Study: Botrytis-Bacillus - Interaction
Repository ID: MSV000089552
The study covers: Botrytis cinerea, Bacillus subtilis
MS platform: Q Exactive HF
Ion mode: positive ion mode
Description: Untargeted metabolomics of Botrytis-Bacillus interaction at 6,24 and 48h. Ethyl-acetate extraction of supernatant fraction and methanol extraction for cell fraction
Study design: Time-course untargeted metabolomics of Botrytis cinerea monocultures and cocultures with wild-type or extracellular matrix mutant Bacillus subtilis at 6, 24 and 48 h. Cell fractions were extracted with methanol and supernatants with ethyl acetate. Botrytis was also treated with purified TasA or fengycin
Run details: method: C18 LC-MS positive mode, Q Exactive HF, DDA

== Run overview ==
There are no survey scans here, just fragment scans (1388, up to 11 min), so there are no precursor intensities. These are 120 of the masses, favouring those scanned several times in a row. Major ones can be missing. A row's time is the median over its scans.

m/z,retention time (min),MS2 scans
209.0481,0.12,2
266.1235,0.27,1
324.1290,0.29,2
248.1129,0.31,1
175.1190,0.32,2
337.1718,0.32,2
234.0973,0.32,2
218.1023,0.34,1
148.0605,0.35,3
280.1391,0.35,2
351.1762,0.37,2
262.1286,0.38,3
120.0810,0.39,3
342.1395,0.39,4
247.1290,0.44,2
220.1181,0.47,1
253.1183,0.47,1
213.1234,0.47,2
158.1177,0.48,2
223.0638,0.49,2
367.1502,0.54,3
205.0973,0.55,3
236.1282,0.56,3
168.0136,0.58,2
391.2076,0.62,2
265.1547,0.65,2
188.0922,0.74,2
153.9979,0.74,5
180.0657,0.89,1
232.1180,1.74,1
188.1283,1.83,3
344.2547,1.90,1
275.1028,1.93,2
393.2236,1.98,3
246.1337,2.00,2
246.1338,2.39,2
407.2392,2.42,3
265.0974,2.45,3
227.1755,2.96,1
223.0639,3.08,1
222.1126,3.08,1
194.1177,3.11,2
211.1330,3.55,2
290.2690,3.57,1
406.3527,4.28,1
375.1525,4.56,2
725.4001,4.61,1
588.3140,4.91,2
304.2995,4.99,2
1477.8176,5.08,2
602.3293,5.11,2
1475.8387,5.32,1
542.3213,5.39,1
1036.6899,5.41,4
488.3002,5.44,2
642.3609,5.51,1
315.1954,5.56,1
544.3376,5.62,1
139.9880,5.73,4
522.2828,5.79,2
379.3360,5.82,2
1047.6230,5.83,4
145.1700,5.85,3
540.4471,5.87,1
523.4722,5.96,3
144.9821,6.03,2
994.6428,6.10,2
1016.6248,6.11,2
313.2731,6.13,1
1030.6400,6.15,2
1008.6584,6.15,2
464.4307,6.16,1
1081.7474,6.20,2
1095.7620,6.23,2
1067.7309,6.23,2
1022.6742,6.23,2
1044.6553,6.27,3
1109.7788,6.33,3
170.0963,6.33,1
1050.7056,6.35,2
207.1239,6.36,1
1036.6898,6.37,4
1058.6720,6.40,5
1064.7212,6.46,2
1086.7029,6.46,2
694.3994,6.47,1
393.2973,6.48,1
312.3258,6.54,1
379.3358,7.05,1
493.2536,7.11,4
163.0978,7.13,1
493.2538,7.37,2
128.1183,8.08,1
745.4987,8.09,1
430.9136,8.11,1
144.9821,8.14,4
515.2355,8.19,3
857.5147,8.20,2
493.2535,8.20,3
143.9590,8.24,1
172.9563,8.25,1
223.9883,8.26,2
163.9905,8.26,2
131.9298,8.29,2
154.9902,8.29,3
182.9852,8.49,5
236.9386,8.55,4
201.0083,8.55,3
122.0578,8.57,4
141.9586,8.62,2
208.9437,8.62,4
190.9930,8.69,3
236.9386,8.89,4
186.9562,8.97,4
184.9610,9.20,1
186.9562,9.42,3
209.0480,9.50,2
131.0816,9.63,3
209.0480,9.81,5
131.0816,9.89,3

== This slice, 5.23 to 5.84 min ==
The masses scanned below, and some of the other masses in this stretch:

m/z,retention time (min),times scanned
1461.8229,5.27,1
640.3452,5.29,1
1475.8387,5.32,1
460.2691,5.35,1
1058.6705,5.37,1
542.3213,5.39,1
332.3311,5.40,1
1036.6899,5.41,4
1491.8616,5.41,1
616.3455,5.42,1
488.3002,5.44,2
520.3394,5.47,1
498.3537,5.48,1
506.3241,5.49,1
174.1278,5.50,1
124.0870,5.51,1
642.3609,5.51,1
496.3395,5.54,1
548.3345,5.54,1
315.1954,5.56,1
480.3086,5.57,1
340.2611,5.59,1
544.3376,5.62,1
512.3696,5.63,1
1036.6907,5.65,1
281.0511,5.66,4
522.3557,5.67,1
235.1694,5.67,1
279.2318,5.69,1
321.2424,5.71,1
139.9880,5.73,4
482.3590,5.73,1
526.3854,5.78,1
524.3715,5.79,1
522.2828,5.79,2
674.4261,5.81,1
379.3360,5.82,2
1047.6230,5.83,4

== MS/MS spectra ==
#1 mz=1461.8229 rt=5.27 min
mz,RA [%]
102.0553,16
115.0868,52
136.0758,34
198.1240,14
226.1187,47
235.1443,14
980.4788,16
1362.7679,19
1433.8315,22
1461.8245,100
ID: Likely formula C73H112N12O19 ([M+H]+, ion C73H113N12O19+). (p = 0.89). Likely class: Peptidomimetics.
Peak formulas, by exact mass:
- 1461.8245: precursor
- 1433.8315: C72H113N12O18+ loss of CO
- 235.1443: C13H19N2O2+
- 226.1187: C10H16N3O3+
- 198.1240: C9H16N3O2+
- 136.0758: C8H10NO+
- 115.0868: C5H11N2O+
- 102.0553: C4H8NO2+

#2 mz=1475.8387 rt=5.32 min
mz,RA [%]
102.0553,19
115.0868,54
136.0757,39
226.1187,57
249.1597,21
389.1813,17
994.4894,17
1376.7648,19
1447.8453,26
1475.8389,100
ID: Likely formula C74H114N12O19 ([M+H]+, ion C74H115N12O19+). (p = 0.95). Likely class: Peptidomimetics.
Peak formulas, by exact mass:
- 1475.8389: precursor
- 1447.8453: C73H115N12O18+ loss of CO
- 1376.7648: C70H106N9O19+ loss of C4H9N3
- 249.1597: C14H21N2O2+
- 226.1187: C10H16N3O3+
- 136.0757: C8H10NO+
- 115.0868: C5H11N2O+
- 102.0553: C4H8NO2+
Ranked candidates for C74H114N12O19 [M+H]+:
- 19% SNA-60-367-17, CCC(C)C1N=C(O)C(Cc2ccc(O)cc2)N=C(O)C(CCC(N)=O)N=C(O)C2CCCN2C(=O)C(C(C)C)N=C(O)C(CCC(=O)O)N=C(O)C(C(C)O)N=C(O)C(NC(=O)C(CCCN)NC(=O)C(CCC(=O)O)NC(=O)CCCCCCCCCCCCC(C)C)Cc2ccc(cc2)OC1=O
- 16% SNA-60-367-18, CCCCCCCCCCCCCCCC(=O)NC(CCC(=O)O)C(=O)NC(CCCN)C(=O)NC1Cc2ccc(cc2)OC(=O)C(C(C)CC)N=C(O)C(Cc2ccc(O)cc2)N=C(O)C(CCC(N)=O)N=C(O)C2CCCN2C(=O)C(C(C)C)N=C(O)C(CCC(=O)O)N=C(O)C(C(C)O)N=C1O
- 65% not listed

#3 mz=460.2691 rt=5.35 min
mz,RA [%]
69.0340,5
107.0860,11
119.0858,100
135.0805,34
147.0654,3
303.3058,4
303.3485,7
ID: Composition C26H38NO6+; not identified further. A better scan would help confirm this. (p = 0.93).
Peak formulas, by exact mass:
- 135.0805: C9H11O+
- 119.0858: C9H11+
- 107.0860: C8H11+
- 69.0340: C4H5O+

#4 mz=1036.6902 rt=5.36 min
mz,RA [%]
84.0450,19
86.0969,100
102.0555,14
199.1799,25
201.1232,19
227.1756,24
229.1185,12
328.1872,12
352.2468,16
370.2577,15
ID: Likely formula C53H93N7O13 ([M+H]+, ion C53H94N7O13+). (p = 1.00). Likely class: Peptidomimetics.
Peak formulas, by exact mass:
- 370.2577: C16H32N7O3+
- 352.2468: C16H30N7O2+
- 328.1872: C15H26N3O5+
- 229.1185: C10H17N2O4+
- 227.1756: C12H23N2O2+
- 201.1232: C9H17N2O3+
- 102.0555: C4H8NO2+
- 86.0969: C5H12N+
- 84.0450: C4H6NO+

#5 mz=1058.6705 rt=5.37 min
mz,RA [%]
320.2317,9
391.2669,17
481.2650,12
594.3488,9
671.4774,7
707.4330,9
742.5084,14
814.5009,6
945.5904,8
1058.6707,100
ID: Elutes with scan 4, and together they fit one molecule, C53H93N7O13, as [M+H]+ there and [M+Na]+ here. The ion is then C53H93N7NaO13+.
Peak formulas, by exact mass:
- 1058.6707: precursor
- 391.2669: C16H35N6O5+
- 320.2317: C16H31N3NaO2+

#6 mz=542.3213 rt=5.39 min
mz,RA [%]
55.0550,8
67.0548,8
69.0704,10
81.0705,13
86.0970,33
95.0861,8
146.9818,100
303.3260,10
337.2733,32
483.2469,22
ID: Probably LPC 18:2, C26H50NO7P, as [M+Na]+. (p = 0.83).
Peak formulas, by exact mass:
- 146.9818: C2H5NaO4P+
- 95.0861: C7H11+
- 86.0970: C5H12N+
- 81.0705: C6H9+
- 69.0704: C5H9+
- 67.0548: C5H7+
- 55.0550: C4H7+

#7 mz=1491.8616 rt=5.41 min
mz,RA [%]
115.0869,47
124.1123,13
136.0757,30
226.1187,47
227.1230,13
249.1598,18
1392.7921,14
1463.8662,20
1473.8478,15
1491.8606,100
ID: Likely formula C75H116N12O19 ([M+H]+, ion C75H117N12O19+). The selected precursor is its M+2 isotope peak. (p = 0.73)

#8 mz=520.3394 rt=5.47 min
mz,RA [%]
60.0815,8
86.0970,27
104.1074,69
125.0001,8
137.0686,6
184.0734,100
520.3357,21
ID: Elutes with scan 6, and the two masses fit one molecule, C26H50NO7P, as [M+Na]+ there and [M+H]+ here. Lipid: LPC 18:2 (C26H50NO7P, [M+H]+). Double-bond position and branching are not determined.
Peak formulas, by exact mass:
- 520.3357: precursor
- 184.0734: C5H15NO4P+
- 125.0001: C2H6O4P+
- 104.1074: C5H14NO+
- 86.0970: C5H12N+
- 60.0815: C3H10N+

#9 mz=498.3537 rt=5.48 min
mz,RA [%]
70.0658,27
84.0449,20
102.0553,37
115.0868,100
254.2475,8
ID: Best ion formula, uncertain: C26H48N3O6+. (p = 0.82).
Peak formulas, by exact mass:
- 254.2475: C16H32NO+
- 115.0868: C5H11N2O+
- 102.0553: C4H8NO2+
- 84.0449: C4H6NO+
- 70.0658: C4H8N+

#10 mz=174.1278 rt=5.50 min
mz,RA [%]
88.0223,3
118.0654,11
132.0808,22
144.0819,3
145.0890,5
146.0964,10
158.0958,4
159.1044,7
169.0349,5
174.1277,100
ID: [M+H]+ of C12H15N, probably 2,2,4-Trimethyl-1,2-dihydroquinoline, CC1=CC(C)(C)Nc2ccccc21. (p = 0.84).
Peak formulas, by exact mass:
- 174.1277: precursor
- 159.1044: C11H13N+•
- 158.0958: C11H12N+ loss of CH4
- 146.0964: C10H12N+ loss of C2H4
- 145.0890: C10H11N+•
- 144.0819: C10H10N+ loss of C2H6
- 132.0808: C9H10N+ loss of C3H6
- 118.0654: C8H8N+ loss of C4H8
Ranked candidates for C12H15N [M+H]+:
- 84% 2,2,4-Trimethyl-1,2-dihydroquinoline, CC1=CC(C)(C)Nc2ccccc21
- 16% not listed

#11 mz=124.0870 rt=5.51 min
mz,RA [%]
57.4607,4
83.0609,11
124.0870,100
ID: Composition C6H10N3+; not identified further. A better scan would help confirm this. (p = 0.98).
Peak formulas, by exact mass:
- 124.0870: precursor
- 83.0609: C4H7N2+ loss of C2H3N

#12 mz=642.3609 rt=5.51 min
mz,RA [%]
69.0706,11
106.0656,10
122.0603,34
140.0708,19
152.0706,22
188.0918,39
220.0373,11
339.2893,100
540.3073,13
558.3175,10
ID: Small ions: 152.0706 C8H10NO2+, 140.0708 C7H10NO2+, 122.0603 C7H8NO+, 106.0656 C7H8N+. No formula scored well. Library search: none.

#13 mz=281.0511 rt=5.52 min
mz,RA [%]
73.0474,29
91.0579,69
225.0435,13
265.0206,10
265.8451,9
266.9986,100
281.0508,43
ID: Reads as siloxane background ion. (p = 0.95)

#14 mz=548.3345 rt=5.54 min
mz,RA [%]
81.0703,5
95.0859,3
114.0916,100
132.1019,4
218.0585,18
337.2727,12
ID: Tentatively CCCCCC=CCC=CCCCCCCCC(=O)OCC(O)COP(=O)(O)OCCNC(=O)CCC or a related isomer (C27H50NO8P, [M+H]+). (p = 0.69).
Peak formulas, by exact mass:
- 218.0585: C8H13NO4P+
- 132.1019: C6H14NO2+
- 114.0916: C6H12NO+
- 81.0703: C6H9+

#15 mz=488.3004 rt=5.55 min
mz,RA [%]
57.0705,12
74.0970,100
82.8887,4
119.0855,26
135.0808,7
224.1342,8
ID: Best ion formula, uncertain: C28H42NO6+. A better scan would help confirm this. (p = 0.70).
Peak formulas, by exact mass:
- 135.0808: C9H11O+
- 119.0855: C9H11+
- 74.0970: C4H12N+
- 57.0705: C4H9+

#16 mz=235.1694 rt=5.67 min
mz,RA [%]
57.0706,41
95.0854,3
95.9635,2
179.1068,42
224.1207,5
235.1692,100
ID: [M+H]+ of C15H22O2, probably 3,5-Ditert-butyl-4-hydroxybenzaldehyde, CC(C)(C)c1cc(C=O)cc(C(C)(C)C)c1O. (p = 0.88).
Peak formulas, by exact mass:
- 235.1692: precursor
- 179.1068: C11H15O2+ (piece *c1cc(C=O)cc(C(C)(C)C)c1O)
- 95.0854: C7H11+ loss of C8H12O2
- 57.0706: C4H9+ (piece *C(C)(C)C)
Ranked candidates for C15H22O2 [M+H]+:
- 88% 3,5-Ditert-butyl-4-hydroxybenzaldehyde, CC(C)(C)c1cc(C=O)cc(C(C)(C)C)c1O
- 6% 3,5-Di-tert-butylsalicylaldehyde, CC(C)(C)c1cc(C=O)c(O)c(C(C)(C)C)c1
- 6% not listed

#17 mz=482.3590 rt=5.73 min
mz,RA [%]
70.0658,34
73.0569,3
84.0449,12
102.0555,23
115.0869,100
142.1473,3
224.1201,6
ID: Best ion formula, uncertain: C26H48N3O5+. (p = 0.81).
Peak formulas, by exact mass:
- 115.0869: C5H11N2O+
- 102.0555: C4H8NO2+
- 84.0449: C4H6NO+
- 70.0658: C4H8N+

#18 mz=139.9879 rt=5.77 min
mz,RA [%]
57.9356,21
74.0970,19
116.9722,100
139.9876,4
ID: Reads as inorganic or metal-containing ion. (p = 0.65)

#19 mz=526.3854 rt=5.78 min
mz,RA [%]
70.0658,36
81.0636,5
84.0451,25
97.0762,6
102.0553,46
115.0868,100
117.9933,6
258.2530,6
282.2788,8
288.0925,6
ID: Likely formula C28H51N3O6 ([M+H]+, ion C28H52N3O6+). (p = 0.75).
Peak formulas, by exact mass:
- 282.2788: C18H36NO+
- 115.0868: C5H11N2O+
- 102.0553: C4H8NO2+
- 97.0762: C5H9N2+
- 84.0451: C4H6NO+
- 70.0658: C4H8N+

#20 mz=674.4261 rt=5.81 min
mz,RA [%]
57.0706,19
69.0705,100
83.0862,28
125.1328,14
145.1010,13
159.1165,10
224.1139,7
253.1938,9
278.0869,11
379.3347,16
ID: Small ions: 145.1010 C11H13+, 125.1328 C9H17+, 83.0862 C6H11+, 69.0705 C5H9+, 57.0706 C4H9+. No formula scored well. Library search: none.

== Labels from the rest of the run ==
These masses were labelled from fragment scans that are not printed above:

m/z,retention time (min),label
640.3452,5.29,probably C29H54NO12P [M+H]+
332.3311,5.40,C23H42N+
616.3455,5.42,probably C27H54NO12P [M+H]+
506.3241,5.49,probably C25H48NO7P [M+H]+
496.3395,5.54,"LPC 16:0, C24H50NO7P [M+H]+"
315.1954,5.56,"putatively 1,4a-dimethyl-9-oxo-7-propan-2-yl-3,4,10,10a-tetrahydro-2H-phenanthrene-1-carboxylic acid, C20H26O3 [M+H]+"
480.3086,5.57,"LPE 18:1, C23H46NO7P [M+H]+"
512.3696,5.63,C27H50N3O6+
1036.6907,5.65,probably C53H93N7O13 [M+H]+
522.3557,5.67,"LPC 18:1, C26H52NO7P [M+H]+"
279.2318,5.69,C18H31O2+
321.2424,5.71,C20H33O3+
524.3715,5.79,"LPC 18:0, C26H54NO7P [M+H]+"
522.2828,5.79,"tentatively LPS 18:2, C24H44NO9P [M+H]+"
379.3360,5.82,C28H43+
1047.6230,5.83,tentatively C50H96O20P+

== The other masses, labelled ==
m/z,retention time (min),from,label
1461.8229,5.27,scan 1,probably C73H112N12O19 [M+H]+
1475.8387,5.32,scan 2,probably C74H114N12O19 [M+H]+
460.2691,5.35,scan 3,probably C26H38NO6+
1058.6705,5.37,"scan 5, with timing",probably [M+Na]+ of the molecule that gives 1036.6899 (C53H93N7O13)
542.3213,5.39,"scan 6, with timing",probably [M+Na]+ of the molecule that gives 520.3394 (LPC 18:2)
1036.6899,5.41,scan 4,probably C53H93N7O13 [M+H]+
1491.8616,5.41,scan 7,perhaps an isotope peak of C75H117N12O19+
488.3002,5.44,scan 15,tentatively C28H42NO6+
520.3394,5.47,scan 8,"LPC 18:2, C26H50NO7P [M+H]+"
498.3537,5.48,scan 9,tentatively C26H48N3O6+
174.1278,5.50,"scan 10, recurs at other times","likely 2,2,4-Trimethyl-1,2-dihydroquinoline, C12H15N [M+H]+, usually a lab contaminant (perhaps background, or a peak's tail)"
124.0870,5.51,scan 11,probably C6H10N3+
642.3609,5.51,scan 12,unassigned
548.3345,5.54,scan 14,"tentatively CCCCCC=CCC=CCCCCCCCC(=O)OCC(O)COP(=O)(O)OCCNC(=O)CCC or an isomer, C27H50NO8P [M+H]+"
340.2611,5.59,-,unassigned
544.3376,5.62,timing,probably [M+Na]+ of the molecule that gives 522.3557 (LPC 18:1)
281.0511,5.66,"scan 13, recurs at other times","probably a siloxane background ion (perhaps background, or a peak's tail)"
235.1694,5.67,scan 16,"likely 3,5-Ditert-butyl-4-hydroxybenzaldehyde, C15H22O2 [M+H]+, usually a lab contaminant"
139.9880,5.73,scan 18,probably an inorganic or metal-containing ion
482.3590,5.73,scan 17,tentatively C26H48N3O5+
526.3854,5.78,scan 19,probably C28H51N3O6 [M+H]+
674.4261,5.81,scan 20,unassigned

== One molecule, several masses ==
- At 5.41 min, 2 masses probably come from one molecule, C53H93N7O13: 1036.6899 [M+H]+ and 1058.6705 [M+Na]+.
- At 5.47 min, 2 masses probably come from one molecule, LPC 18:2 (C26H50NO7P): 520.3394 [M+H]+ and 542.3213 [M+Na]+.
- At 5.67 min, 2 masses probably come from one molecule, LPC 18:1 (C26H52NO7P): 522.3557 [M+H]+ and 544.3376 [M+Na]+.